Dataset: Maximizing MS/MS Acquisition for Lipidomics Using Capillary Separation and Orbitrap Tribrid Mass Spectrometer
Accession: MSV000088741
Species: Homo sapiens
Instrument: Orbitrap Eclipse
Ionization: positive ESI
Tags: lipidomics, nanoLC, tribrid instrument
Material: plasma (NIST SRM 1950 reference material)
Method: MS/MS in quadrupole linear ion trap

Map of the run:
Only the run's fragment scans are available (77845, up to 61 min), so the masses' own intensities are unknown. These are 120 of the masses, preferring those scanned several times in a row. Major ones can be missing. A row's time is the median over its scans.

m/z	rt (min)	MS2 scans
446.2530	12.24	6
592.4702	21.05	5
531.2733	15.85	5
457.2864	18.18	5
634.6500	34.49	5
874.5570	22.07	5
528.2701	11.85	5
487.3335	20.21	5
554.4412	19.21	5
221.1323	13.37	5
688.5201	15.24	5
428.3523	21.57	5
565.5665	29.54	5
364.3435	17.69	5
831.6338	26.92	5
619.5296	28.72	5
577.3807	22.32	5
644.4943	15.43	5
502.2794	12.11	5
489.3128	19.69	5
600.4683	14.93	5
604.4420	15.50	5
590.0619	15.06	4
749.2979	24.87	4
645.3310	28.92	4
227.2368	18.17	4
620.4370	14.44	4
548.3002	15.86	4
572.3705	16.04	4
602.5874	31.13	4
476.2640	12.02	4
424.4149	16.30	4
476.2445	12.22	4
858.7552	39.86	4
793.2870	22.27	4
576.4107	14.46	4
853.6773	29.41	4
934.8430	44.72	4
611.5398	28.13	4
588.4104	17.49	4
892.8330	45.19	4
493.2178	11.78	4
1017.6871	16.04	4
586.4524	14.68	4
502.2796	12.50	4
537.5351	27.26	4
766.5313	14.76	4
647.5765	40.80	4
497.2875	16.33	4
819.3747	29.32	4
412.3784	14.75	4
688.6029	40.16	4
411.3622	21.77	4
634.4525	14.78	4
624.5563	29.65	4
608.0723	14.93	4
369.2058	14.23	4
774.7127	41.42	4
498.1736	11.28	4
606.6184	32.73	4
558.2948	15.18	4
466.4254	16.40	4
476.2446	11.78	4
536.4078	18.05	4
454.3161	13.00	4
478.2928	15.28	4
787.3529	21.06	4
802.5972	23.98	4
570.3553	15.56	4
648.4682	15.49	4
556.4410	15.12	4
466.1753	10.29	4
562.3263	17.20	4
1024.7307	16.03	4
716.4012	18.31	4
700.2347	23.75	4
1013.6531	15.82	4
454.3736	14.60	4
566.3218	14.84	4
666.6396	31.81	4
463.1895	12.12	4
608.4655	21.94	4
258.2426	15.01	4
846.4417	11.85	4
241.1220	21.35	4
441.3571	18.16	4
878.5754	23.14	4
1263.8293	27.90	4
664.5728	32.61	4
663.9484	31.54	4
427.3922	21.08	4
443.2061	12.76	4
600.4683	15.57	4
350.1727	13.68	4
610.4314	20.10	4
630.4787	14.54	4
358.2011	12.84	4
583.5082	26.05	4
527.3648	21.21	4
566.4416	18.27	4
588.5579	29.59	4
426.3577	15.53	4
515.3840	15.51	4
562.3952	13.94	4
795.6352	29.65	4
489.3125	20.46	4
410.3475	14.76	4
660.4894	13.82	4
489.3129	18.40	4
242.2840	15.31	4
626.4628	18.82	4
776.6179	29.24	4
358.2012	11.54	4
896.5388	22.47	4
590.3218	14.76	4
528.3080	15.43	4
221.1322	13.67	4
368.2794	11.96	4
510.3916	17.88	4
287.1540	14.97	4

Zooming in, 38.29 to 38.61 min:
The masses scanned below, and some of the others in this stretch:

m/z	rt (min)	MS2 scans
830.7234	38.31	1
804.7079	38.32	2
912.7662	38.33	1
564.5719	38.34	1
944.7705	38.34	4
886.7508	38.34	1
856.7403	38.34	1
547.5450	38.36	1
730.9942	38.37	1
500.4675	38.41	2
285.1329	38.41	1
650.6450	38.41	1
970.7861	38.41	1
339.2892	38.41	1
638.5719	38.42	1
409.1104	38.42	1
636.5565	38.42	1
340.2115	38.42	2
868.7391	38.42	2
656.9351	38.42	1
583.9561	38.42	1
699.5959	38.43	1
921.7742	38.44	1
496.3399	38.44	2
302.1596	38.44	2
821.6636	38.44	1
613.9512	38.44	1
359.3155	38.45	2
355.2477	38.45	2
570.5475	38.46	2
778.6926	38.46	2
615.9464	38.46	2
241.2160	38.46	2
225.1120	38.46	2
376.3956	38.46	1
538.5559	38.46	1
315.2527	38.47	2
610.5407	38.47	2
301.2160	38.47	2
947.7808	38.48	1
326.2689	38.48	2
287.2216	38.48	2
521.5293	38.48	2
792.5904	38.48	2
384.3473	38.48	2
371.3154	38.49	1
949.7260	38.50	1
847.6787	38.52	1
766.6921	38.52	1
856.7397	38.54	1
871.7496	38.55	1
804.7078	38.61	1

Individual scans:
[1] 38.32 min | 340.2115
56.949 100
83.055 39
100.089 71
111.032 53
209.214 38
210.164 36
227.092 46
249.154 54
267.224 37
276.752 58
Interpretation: Unknown.

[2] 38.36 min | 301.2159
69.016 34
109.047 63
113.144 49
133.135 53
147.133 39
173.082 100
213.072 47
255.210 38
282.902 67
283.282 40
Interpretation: Mass differences fit CH2O2 to 255.210.

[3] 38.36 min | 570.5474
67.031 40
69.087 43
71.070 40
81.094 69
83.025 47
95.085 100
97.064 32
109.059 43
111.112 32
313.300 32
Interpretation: No confident match or formula.

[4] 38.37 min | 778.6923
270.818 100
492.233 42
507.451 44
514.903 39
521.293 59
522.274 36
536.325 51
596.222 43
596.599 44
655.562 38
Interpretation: Tentative composition C48H92NO6+. Much of the strong signal is not assigned to this ion.

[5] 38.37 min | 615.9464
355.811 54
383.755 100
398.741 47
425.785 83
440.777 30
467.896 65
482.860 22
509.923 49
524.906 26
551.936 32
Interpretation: Reads as inorganic or metal-containing ion.

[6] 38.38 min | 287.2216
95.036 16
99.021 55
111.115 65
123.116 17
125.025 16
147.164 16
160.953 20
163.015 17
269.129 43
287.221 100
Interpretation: Tentative composition C16H31O4+. Much of the strong signal is not assigned to this ion.

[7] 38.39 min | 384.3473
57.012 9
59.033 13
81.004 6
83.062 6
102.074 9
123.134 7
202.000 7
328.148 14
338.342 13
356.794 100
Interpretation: Tentative composition C23H46NO3+. Much of the strong signal is not assigned to this ion.

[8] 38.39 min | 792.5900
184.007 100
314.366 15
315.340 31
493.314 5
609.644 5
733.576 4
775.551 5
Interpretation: Tentatively the lipid PC 38:4 (C46H84NO8P, [M+H-H2O]+). This scan alone may not settle the call.

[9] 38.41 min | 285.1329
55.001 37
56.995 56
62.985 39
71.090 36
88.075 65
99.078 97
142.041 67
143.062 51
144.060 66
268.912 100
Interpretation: Unknown.

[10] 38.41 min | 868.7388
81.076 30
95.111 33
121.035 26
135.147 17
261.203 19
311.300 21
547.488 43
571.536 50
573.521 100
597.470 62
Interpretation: Tentative composition C55H98NO6+.

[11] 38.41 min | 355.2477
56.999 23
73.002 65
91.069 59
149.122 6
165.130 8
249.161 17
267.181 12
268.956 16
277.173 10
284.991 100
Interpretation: Tentative composition C20H35O5+. This ion alone may not settle the call. Much of the strong signal is not assigned to this ion.

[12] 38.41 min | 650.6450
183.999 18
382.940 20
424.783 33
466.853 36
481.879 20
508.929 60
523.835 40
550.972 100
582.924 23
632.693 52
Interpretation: Tentative composition C42H84NO3+. This scan alone may not settle the call. Much of the strong signal is not assigned to this ion.

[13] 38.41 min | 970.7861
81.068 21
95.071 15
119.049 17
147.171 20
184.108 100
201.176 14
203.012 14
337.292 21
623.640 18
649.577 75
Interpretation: Tentative composition C63H104NO6+.

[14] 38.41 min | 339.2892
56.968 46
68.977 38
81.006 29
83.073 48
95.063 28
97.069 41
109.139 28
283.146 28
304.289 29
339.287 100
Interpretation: Unassigned.

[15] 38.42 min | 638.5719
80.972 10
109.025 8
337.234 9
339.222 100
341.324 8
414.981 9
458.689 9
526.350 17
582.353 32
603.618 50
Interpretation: Tentative composition C39H76NO5+. This scan alone may not settle the call.

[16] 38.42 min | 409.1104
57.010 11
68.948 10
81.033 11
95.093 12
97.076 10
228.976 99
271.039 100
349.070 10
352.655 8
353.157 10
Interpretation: Not annotated.

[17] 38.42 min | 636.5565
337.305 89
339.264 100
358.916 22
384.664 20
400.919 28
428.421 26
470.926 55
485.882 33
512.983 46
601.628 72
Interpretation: Tentative composition C39H74NO5+. Much of the strong signal is not assigned to this ion.

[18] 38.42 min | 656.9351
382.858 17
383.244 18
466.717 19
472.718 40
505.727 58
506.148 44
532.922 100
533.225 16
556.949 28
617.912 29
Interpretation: Reads as inorganic or metal-containing ion.

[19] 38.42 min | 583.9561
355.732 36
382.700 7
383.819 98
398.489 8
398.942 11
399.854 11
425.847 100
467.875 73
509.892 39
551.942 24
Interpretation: Reads as inorganic or metal-containing ion.

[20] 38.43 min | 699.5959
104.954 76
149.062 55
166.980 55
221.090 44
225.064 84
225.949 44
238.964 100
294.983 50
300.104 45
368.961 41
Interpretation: Unknown.

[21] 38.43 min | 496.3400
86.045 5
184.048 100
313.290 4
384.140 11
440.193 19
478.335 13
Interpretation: Tentative composition C24H51NO7P+.

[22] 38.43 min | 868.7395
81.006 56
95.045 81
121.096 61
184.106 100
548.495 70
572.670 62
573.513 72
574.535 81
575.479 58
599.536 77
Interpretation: Tentative composition C55H98NO6+.

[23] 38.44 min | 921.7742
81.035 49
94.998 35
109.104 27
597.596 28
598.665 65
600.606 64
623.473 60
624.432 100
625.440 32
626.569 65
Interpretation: Tentative composition C59H102NO6+. What was isolated is the M+1 isotope of that ion.

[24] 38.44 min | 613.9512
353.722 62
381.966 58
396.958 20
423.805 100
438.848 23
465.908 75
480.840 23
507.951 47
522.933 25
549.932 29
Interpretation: Reads as inorganic or metal-containing ion.

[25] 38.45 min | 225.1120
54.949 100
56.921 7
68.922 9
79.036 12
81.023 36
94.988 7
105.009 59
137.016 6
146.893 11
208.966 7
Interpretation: Composition C12H17O4+; not identified further. This scan alone may not settle the call.

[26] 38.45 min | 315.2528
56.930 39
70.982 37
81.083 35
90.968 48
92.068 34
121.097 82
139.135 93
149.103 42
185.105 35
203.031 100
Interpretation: Tentative composition C18H35O4+. This scan alone may not settle the call. Much of the strong signal is not assigned to this ion.

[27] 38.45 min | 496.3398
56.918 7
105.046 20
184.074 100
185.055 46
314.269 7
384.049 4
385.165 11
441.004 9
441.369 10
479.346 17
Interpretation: Tentative composition C24H51NO7P+.

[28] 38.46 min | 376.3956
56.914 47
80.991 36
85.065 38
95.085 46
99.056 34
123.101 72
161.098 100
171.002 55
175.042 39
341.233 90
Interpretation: Not annotated.

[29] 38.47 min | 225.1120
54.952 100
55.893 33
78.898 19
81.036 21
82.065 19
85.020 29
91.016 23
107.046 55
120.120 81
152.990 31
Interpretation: Composition C12H17O4+; not identified further. This scan alone may not settle the call. Much of the strong signal is not assigned to this ion.

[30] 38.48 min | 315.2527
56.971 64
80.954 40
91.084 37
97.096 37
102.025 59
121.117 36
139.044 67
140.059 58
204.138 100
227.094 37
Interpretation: Tentative composition C18H35O4+. This scan alone may not settle the call. Much of the strong signal is not assigned to this ion.

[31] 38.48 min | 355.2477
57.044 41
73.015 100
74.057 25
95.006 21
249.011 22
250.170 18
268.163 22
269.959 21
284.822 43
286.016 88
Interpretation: Tentative composition C20H35O5+. This ion alone may not settle the call. Much of the strong signal is not assigned to this ion.

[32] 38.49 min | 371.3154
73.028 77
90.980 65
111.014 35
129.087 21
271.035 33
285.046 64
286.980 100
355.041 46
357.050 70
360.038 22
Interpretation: Tentative composition C22H43O4+. Much of the strong signal is not assigned to this ion.

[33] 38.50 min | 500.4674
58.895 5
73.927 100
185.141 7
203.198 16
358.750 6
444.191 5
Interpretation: Tentative composition C30H62NO4+. Much of the strong signal is not assigned to this ion.

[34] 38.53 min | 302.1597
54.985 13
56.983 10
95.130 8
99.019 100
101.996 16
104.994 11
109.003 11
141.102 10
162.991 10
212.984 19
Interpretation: Tentative composition C14H24NO6+. This scan alone may not settle the call. Much of the strong signal is not assigned to this ion.

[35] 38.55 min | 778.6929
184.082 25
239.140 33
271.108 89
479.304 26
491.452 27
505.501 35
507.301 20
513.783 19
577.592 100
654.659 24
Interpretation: Peaks explained: 577.592 C39H77O2+, 184.082 C5H14NO6+. Tentative composition C48H92NO6+.

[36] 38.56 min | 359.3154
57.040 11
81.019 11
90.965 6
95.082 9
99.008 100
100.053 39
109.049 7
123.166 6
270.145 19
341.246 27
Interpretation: Tentative composition C21H43O4+.

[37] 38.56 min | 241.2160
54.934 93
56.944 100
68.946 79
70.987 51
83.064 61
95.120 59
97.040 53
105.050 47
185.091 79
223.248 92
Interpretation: Tentative composition C15H29O2+. Much of the strong signal is not assigned to this ion.

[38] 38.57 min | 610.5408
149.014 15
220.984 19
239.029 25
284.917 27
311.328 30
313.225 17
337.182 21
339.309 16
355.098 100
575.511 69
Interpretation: Tentative composition C37H72NO5+.

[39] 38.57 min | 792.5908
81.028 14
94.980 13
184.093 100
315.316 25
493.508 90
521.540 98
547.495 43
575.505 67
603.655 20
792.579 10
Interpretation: Tentative composition C46H83NO7P+. This scan alone may not settle the call.

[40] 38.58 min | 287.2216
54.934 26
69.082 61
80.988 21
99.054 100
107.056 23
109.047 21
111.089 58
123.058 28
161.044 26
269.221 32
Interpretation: No confident match or formula.

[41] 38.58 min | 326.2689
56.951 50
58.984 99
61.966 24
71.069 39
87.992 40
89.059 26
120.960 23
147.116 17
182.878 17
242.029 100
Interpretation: Tentative composition C19H36NO3+. Much of the strong signal is not assigned to this ion.

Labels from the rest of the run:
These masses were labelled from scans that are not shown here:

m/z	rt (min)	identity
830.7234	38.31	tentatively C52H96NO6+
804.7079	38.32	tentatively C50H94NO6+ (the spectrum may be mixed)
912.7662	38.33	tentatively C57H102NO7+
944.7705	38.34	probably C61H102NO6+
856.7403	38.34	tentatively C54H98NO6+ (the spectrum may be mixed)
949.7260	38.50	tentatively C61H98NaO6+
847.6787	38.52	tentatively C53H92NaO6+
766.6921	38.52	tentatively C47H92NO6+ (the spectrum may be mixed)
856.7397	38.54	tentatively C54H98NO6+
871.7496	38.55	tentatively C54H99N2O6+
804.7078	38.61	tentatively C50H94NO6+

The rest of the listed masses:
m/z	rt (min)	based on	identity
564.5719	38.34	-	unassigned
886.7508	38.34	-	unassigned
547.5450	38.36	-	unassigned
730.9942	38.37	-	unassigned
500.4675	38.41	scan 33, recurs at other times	tentatively C30H62NO4+ (the spectrum may be mixed) (perhaps background, or a peak's tail)
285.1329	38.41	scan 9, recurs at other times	unassigned (perhaps background, or a peak's tail)
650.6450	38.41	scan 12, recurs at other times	tentatively C42H84NO3+ (the spectrum may be mixed) (perhaps background, or a peak's tail)
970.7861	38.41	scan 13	tentatively C63H104NO6+
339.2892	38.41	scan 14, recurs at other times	unassigned (perhaps background, or a peak's tail)
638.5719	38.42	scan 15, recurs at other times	tentatively C39H76NO5+ (perhaps background, or a peak's tail)
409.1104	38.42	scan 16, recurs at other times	unassigned (perhaps background, or a peak's tail)
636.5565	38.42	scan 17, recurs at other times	tentatively C39H74NO5+ (the spectrum may be mixed) (perhaps background, or a peak's tail)
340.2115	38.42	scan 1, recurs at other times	unassigned (perhaps background, or a peak's tail)
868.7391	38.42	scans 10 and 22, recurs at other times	tentatively C55H98NO6+ (perhaps background, or a peak's tail)
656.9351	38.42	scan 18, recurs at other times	probably an inorganic or metal-containing ion (perhaps background, or a peak's tail)
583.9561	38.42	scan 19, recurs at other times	probably an inorganic or metal-containing ion (perhaps background, or a peak's tail)
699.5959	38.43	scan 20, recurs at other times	unassigned (perhaps background, or a peak's tail)
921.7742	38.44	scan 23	perhaps an isotope peak of C59H102NO6+
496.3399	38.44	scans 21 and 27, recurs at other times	tentatively C24H51NO7P+ (perhaps background, or a peak's tail)
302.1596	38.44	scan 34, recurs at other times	tentatively C14H24NO6+ (the spectrum may be mixed) (perhaps background, or a peak's tail)
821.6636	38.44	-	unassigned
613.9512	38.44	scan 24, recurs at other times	probably an inorganic or metal-containing ion (perhaps background, or a peak's tail)
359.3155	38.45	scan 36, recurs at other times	tentatively C21H43O4+ (perhaps background, or a peak's tail)
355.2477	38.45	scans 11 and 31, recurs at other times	tentatively C20H35O5+ (the spectrum may be mixed) (perhaps background, or a peak's tail)
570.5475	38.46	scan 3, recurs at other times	unassigned (perhaps background, or a peak's tail)
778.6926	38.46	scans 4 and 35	tentatively C48H92NO6+ (the spectrum may be mixed)
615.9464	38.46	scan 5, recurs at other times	probably an inorganic or metal-containing ion (perhaps background, or a peak's tail)
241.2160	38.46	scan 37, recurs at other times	tentatively C15H29O2+ (the spectrum may be mixed) (perhaps background, or a peak's tail)
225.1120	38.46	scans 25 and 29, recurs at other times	probably C12H17O4+ (perhaps background, or a peak's tail)
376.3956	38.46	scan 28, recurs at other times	unassigned (perhaps background, or a peak's tail)
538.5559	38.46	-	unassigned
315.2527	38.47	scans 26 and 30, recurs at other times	tentatively C18H35O4+ (the spectrum may be mixed) (perhaps background, or a peak's tail)
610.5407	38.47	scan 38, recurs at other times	tentatively C37H72NO5+ (perhaps background, or a peak's tail)
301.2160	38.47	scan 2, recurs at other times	unassigned (perhaps background, or a peak's tail)
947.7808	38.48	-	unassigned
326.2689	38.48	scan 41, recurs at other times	tentatively C19H36NO3+ (the spectrum may be mixed) (perhaps background, or a peak's tail)
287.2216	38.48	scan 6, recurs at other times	tentatively C16H31O4+ (the spectrum may be mixed) (perhaps background, or a peak's tail)
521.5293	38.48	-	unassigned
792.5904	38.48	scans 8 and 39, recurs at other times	tentatively PC 38:4, C46H84NO8P [M+H-H2O]+ (perhaps background, or a peak's tail)
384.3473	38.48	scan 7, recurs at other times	tentatively C23H46NO3+ (the spectrum may be mixed) (perhaps background, or a peak's tail)
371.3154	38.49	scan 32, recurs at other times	tentatively C22H43O4+ (the spectrum may be mixed) (perhaps background, or a peak's tail)